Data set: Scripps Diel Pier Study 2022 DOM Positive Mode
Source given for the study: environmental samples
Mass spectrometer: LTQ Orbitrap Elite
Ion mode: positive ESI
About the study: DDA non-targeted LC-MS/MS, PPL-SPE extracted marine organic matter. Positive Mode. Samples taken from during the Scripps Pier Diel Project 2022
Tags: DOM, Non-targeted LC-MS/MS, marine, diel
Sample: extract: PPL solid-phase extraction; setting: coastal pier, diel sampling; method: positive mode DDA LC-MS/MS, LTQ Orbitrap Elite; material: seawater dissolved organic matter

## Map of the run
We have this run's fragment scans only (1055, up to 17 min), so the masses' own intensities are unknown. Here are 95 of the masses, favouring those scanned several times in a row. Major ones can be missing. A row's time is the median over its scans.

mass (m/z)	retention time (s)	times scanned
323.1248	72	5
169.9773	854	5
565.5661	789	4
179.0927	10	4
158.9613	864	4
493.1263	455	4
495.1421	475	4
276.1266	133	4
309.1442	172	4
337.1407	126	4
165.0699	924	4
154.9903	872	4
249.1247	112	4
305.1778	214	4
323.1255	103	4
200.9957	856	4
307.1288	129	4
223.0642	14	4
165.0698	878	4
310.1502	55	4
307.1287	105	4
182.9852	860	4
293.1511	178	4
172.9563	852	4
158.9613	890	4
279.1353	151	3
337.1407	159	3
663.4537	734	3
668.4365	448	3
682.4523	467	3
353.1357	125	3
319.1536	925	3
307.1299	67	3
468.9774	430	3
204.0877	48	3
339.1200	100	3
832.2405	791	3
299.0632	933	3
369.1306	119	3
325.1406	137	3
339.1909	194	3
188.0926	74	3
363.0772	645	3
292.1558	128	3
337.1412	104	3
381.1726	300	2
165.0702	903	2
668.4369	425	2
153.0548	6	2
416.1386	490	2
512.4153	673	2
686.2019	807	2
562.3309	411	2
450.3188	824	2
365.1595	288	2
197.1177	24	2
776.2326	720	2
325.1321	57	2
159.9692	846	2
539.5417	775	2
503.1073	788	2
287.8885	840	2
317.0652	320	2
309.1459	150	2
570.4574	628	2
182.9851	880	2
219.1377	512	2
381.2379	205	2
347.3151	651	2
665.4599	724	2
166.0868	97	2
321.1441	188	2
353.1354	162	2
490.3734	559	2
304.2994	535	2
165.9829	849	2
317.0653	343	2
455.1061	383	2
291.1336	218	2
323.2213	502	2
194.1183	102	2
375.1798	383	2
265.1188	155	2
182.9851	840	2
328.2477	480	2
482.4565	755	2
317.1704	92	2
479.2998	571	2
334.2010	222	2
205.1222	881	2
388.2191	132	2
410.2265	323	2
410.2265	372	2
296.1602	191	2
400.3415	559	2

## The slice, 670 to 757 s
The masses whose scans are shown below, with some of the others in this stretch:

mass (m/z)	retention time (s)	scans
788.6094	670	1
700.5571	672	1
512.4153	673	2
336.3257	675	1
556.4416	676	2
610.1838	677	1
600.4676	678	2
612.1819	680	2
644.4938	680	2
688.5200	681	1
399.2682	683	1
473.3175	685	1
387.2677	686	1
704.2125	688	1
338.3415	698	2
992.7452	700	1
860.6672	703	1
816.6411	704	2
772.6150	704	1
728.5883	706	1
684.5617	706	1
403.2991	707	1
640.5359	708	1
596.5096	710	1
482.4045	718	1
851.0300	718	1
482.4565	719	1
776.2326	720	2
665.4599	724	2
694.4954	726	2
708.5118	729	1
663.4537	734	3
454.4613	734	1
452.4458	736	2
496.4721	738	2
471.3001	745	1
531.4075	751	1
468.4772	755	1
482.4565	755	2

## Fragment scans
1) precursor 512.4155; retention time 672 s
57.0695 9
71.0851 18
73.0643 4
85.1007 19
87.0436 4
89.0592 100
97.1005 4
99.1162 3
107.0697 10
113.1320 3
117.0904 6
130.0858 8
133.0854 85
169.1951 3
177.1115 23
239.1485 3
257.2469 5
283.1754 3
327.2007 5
The ion is C26H58NO8+. Class: Organooxygen compounds.
Assigned peaks: 57.0695: C4H9+; 71.0851: C5H11+; 85.1007: C6H13+; 87.0436: C4H7O2+; 89.0592: C4H9O2+; 107.0697: C4H11O3+; 117.0904: C6H13O2+; 133.0854: C6H13O3+; 177.1115: C8H17O4+; 257.2469: C16H33O2+; 327.2007: C14H31O8+

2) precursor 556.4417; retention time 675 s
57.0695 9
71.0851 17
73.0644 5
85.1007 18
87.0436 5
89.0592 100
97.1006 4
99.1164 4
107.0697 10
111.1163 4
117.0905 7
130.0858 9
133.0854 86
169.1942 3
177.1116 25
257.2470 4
The ion is C28H62NO9+. Class: Organooxygen compounds.
Assigned peaks: 57.0695: C4H9+; 71.0851: C5H11+; 73.0644: C4H9O+; 85.1007: C6H13+; 87.0436: C4H7O2+; 89.0592: C4H9O2+; 97.1006: C7H13+; 107.0697: C4H11O3+; 117.0905: C6H13O2+; 133.0854: C6H13O3+; 177.1116: C8H17O4+

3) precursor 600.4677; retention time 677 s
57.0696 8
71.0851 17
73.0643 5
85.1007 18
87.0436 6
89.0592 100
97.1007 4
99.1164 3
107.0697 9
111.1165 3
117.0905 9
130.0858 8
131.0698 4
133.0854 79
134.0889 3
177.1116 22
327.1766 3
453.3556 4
The ion is C30H66NO10+.
Assigned peaks: 57.0696: C4H9+; 71.0851: C5H11+; 73.0643: C4H9O+; 85.1007: C6H13+; 87.0436: C4H7O2+; 89.0592: C4H9O2+; 97.1007: C7H13+; 107.0697: C4H11O3+; 117.0905: C6H13O2+; 133.0854: C6H13O3+; 177.1116: C8H17O4+; 453.3556: C27H49O5+

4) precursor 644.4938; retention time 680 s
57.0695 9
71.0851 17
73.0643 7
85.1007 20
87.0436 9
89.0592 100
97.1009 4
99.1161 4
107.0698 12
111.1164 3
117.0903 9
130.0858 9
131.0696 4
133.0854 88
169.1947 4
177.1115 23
C32H70NO11+; most likely C32H66O11 as [M+NH4]+. No structure assigned. Class: Organooxygen compounds.
Chance of each structure for C32H66O11 [M+NH4]+: CCCCCCCCCCCCOCCOCCOCCOCCOCCOCCOCCOCCOCCOCCO (0.53); other (0.47)
Assigned peaks: 57.0695: C4H9+; 71.0851: C5H11+; 73.0643: C4H9O+; 85.1007: C6H13+; 87.0436: C4H7O2+; 89.0592: C4H9O2+; 97.1009: C7H13+; 99.1161: C7H15+; 107.0698: C4H11O3+; 117.0903: C6H13O2+; 131.0696: C6H11O3+; 133.0854: C6H13O3+; 177.1115: C8H17O4+

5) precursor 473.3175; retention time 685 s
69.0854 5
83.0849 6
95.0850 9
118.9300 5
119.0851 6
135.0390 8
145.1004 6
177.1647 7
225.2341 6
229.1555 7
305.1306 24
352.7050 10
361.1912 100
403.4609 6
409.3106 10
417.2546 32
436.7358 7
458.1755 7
Mass differences fit C4H8 to 417.2546. Small ions: 145.1004 C11H13+, 119.0851 C9H11+, 95.0850 C7H11+, 83.0849 C6H11+.

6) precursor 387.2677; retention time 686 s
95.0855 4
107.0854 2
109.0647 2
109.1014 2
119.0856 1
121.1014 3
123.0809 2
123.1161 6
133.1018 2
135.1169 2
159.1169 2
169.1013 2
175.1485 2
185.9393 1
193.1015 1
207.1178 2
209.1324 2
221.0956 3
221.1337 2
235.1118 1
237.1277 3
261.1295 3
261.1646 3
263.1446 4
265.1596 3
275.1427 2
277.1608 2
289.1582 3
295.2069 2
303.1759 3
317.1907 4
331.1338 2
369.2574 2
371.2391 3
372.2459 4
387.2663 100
Small ions: 123.1161 C9H15+, 109.0647 C7H9O+, 107.0854 C8H11+, 95.0855 C7H11+.

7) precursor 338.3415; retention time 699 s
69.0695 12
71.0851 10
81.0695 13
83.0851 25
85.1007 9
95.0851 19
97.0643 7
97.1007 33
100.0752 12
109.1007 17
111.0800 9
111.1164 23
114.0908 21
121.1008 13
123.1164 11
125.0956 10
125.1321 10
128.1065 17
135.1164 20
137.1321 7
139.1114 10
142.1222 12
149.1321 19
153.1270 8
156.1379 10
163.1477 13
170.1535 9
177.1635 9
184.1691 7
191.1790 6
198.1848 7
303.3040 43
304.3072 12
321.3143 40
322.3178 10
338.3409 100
C22H44NO+; most likely C22H43NO as [M+H]+. No structure assigned. Class: Fatty Acyls.
Assigned peaks: 69.0695: C5H9+; 71.0851: C5H11+; 81.0695: C6H9+; 83.0851: C6H11+; 85.1007: C6H13+; 95.0851: C7H11+; 97.0643: C6H9O+; 97.1007: C7H13+; 100.0752: C5H10NO+; 109.1007: C8H13+; 111.0800: C7H11O+; 111.1164: C8H15+; 114.0908: C6H12NO+; 121.1008: C9H13+; 123.1164: C9H15+; 125.0956: C8H13O+; 125.1321: C9H17+; 128.1065: C7H14NO+; 135.1164: C10H15+; 137.1321: C10H17+; 139.1114: C9H15O+; 142.1222: C8H16NO+; 149.1321: C11H17+; 153.1270: C10H17O+; 156.1379: C9H18NO+; 163.1477: C12H19+; 170.1535: C10H20NO+; 177.1635: C13H21+; 184.1691: C11H22NO+; 198.1848: C12H24NO+; 303.3040: C22H39+ (loss of H2O + NH3); 321.3143: C22H41O+ (loss of NH3); 338.3409: C22H44NO+ (precursor)

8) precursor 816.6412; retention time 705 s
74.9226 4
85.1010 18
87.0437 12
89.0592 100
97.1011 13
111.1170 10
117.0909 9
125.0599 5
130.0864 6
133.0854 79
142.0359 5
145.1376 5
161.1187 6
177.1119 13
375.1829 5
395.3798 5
C42H90NO13+; most likely C42H86O13 as [M+NH4]+. No structure assigned. Class: Organooxygen compounds.
Assigned peaks: 85.1010: C6H13+; 87.0437: C4H7O2+; 89.0592: C4H9O2+; 97.1011: C7H13+; 111.1170: C8H15+; 117.0909: C6H13O2+; 125.0599: C7H9O2+; 133.0854: C6H13O3+; 177.1119: C8H17O4+

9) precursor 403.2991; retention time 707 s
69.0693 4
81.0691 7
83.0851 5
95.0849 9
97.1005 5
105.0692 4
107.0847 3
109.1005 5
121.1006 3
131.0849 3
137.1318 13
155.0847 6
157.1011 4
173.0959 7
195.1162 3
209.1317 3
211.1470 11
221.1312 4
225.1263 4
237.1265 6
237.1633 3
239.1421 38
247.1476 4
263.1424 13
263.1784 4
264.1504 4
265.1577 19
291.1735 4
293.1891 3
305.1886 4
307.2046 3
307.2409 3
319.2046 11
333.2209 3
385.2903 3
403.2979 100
Formula only (level 4): ion C29H39O+; adduct uncertain.
Assigned peaks: 69.0693: C5H9+; 81.0691: C6H9+; 83.0851: C6H11+; 95.0849: C7H11+; 97.1005: C7H13+; 105.0692: C8H9+; 107.0847: C8H11+; 109.1005: C8H13+; 121.1006: C9H13+; 131.0849: C10H11+; 137.1318: C10H17+; 155.0847: C12H11+; 157.1011: C12H13+; 173.0959: C12H13O+; 195.1162: C15H15+; 209.1317: C16H17+; 211.1470: C16H19+; 221.1312: C17H17+; 225.1263: C16H17O+; 237.1265: C17H17O+; 237.1633: C18H21+; 239.1421: C17H19O+; 247.1476: C19H19+; 263.1424: C19H19O+; 263.1784: C20H23+; 264.1504: C19H20O+•; 265.1577: C19H21O+; 291.1735: C21H23O+; 293.1891: C21H25O+; 305.1886: C22H25O+ (loss of C7H14); 307.2046: C22H27O+ (loss of C7H12); 307.2409: C23H31+ (loss of C6H8O); 319.2046: C23H27O+ (loss of C6H12); 333.2209: C24H29O+ (loss of C5H10); 403.2979: C29H39O+ (precursor)

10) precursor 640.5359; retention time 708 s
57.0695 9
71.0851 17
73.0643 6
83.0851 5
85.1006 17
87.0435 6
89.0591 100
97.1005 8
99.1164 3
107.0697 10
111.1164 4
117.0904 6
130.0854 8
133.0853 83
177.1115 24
Tentatively CCCCCCCCCCCCCCCCCCOCCOCCOCCOCCOCCOCCOCCOCCO or a related isomer (C34H70O9, [M+NH4]+). Class: Organooxygen compounds.
Assigned peaks: 57.0695: C4H9+; 71.0851: C5H11+; 73.0643: C4H9O+; 83.0851: C6H11+; 85.1006: C6H13+; 87.0435: C4H7O2+; 97.1005: C7H13+; 107.0697: C4H11O3+; 117.0904: C6H13O2+

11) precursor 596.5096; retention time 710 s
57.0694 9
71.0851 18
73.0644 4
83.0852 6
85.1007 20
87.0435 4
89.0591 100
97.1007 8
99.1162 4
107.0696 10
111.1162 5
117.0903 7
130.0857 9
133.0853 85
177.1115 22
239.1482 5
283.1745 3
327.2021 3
Tentatively CCCCCCCCCCCCCCCCCCOCCOCCOCCOCCOCCOCCOCCO or a related isomer (C32H66O8, [M+NH4]+). Class: Organooxygen compounds.
Assigned peaks: 57.0694: C4H9+; 71.0851: C5H11+; 83.0852: C6H11+; 85.1007: C6H13+; 97.1007: C7H13+; 99.1162: C7H15+; 107.0696: C4H11O3+; 111.1162: C8H15+; 117.0903: C6H13O2+; 239.1482: C10H23O6+

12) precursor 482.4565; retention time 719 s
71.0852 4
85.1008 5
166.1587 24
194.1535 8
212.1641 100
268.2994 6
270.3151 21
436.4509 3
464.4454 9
C30H60NO3+; most likely C30H59NO3 as [M+H]+. No structure assigned.
Assigned peaks: 71.0852: C5H11+; 85.1008: C6H13+; 166.1587: C11H20N+; 194.1535: C12H20NO+; 212.1641: C12H22NO2+; 268.2994: C18H38N+; 270.3151: C18H40N+; 464.4454: C30H58NO2+ (loss of H2O)

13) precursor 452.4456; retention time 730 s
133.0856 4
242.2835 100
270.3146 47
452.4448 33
Tentative composition C29H58NO2+.
Assigned peaks: 242.2835: C16H36N+; 270.3146: C18H40N+; 452.4448: C29H58NO2+ (precursor)

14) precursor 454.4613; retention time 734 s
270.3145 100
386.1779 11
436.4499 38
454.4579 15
Tentative composition C29H60NO2+.
Assigned peaks: 270.3145: C18H40N+; 436.4499: C29H58NO+ (loss of H2O); 454.4579: C29H60NO2+ (precursor)

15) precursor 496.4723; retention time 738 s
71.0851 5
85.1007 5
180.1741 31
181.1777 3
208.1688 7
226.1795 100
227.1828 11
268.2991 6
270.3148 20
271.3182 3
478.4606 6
C31H62NO3+; most likely C31H61NO3 as [M+H]+. No structure assigned. Class: Fatty Acyls.
Chance of each structure for C31H61NO3 [M+H]+: CCCCCCCCCCCCCCCCCCNC(=O)CCCCCCCCCCCC(=O)O (in silico) (0.22); other (0.78)
Assigned peaks: 71.0851: C5H11+; 85.1007: C6H13+; 180.1741: C12H22N+; 208.1688: C13H22NO+; 226.1795: C13H24NO2+; 268.2991: C18H38N+; 270.3148: C18H40N+; 478.4606: C31H60NO2+ (loss of H2O)

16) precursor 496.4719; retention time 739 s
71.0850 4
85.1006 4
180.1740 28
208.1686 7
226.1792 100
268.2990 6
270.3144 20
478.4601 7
C31H62NO3+; most likely C31H61NO3 as [M+H]+. No structure assigned. Class: Fatty Acyls.
Chance of each structure for C31H61NO3 [M+H]+: CCCCCCCCCCCCCCCCCCNC(=O)CCCCCCCCCCCC(=O)O (in silico) (0.22); other (0.78)
Assigned peaks: 71.0850: C5H11+; 85.1006: C6H13+; 180.1740: C12H22N+; 208.1686: C13H22NO+; 226.1792: C13H24NO2+; 268.2990: C18H38N+; 270.3144: C18H40N+; 478.4601: C31H60NO2+ (loss of H2O)

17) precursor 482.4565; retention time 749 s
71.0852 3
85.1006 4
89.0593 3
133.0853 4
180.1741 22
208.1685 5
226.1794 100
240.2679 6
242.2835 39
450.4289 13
C30H60NO3+; most likely C30H59NO3 as [M+H]+. No structure assigned. Class: Fatty Acyls.
Assigned peaks: 180.1741: C12H22N+; 208.1685: C13H22NO+; 226.1794: C13H24NO2+; 240.2679: C16H34N+; 242.2835: C16H36N+; 450.4289: C29H56NO2+ (loss of CH4O)

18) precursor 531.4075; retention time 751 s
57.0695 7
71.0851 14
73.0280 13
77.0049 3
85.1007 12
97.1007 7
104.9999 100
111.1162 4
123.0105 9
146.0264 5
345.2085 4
C30H58O5S, [M+H]+: CCCCCCCCCCCCOC(=O)CCSCCC(=O)OCCCCCCC(O)CCCCC or an isomer (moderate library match). The spectrum does not place double bonds or branches. (Carboxylic acids and derivatives).
Assigned peaks: 71.0851: C5H11+; 73.0280: C3H5O2+; 77.0049: C2H5OS+; 85.1007: C6H13+; 97.1007: C7H13+; 104.9999: C3H5O2S+; 111.1162: C8H15+; 123.0105: C3H7O3S+; 345.2085: C18H33O4S+

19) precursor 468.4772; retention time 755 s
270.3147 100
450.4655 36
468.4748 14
C30H62NO2+; most likely C30H61NO2 as [M+H]+. No structure assigned.
Chance of each structure for C30H61NO2 [M+H]+: CCCCCCCCCCCCCCCCCCNC(=O)CCCCCCCCCCCO (in silico) (0.10); CCCCCCCCCCCCCCCCCCNC(=O)CC(O)CCCCCCCCC (in silico) (0.04); other (0.86)
Assigned peaks: 270.3147: C18H40N+; 450.4655: C30H60NO+ (loss of H2O); 468.4748: C30H62NO2+ (precursor)

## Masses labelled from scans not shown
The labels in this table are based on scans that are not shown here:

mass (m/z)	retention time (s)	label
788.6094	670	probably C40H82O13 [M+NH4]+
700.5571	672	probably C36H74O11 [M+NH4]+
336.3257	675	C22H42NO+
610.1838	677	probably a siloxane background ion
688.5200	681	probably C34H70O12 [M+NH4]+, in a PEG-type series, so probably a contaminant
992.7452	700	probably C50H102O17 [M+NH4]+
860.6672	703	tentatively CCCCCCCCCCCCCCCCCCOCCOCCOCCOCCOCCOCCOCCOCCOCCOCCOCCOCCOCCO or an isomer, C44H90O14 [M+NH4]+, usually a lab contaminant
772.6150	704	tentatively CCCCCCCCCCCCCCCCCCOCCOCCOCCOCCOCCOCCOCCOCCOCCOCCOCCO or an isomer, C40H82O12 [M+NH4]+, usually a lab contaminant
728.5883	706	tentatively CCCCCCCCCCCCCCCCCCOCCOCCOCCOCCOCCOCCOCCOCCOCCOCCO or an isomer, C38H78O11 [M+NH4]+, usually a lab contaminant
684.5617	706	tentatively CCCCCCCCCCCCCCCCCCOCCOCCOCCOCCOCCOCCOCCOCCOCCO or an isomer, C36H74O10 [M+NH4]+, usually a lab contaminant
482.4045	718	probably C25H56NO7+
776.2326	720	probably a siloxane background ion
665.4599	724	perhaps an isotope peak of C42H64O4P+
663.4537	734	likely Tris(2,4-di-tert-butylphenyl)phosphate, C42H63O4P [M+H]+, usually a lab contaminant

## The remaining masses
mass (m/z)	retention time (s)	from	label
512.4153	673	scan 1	C26H58NO8+, in a PEG-type series, so probably a contaminant
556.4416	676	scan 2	C28H62NO9+, in a PEG-type series, so probably a contaminant
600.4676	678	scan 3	C30H66NO10+, in a PEG-type series, so probably a contaminant
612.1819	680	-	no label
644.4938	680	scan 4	probably C32H66O11 [M+NH4]+, in a PEG-type series, so probably a contaminant
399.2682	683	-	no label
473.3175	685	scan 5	no label
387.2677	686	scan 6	no label
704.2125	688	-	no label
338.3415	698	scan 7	probably C22H43NO [M+H]+
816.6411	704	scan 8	probably C42H86O13 [M+NH4]+
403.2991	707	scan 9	C29H39O+
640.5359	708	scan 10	tentatively CCCCCCCCCCCCCCCCCCOCCOCCOCCOCCOCCOCCOCCOCCO or an isomer, C34H70O9 [M+NH4]+, usually a lab contaminant
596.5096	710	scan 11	tentatively CCCCCCCCCCCCCCCCCCOCCOCCOCCOCCOCCOCCOCCO or an isomer, C32H66O8 [M+NH4]+, usually a lab contaminant
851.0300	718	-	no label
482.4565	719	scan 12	probably C30H59NO3 [M+H]+
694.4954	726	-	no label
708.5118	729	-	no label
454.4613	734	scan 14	tentatively C29H60NO2+
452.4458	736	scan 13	tentatively C29H58NO2+
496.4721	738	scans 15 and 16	probably C31H61NO3 [M+H]+
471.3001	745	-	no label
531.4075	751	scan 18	tentatively CCCCCCCCCCCCOC(=O)CCSCCC(=O)OCCCCCCC(O)CCCCC or an isomer, C30H58O5S [M+H]+, usually a lab contaminant
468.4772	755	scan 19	probably C30H61NO2 [M+H]+
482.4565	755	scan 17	probably C30H59NO3 [M+H]+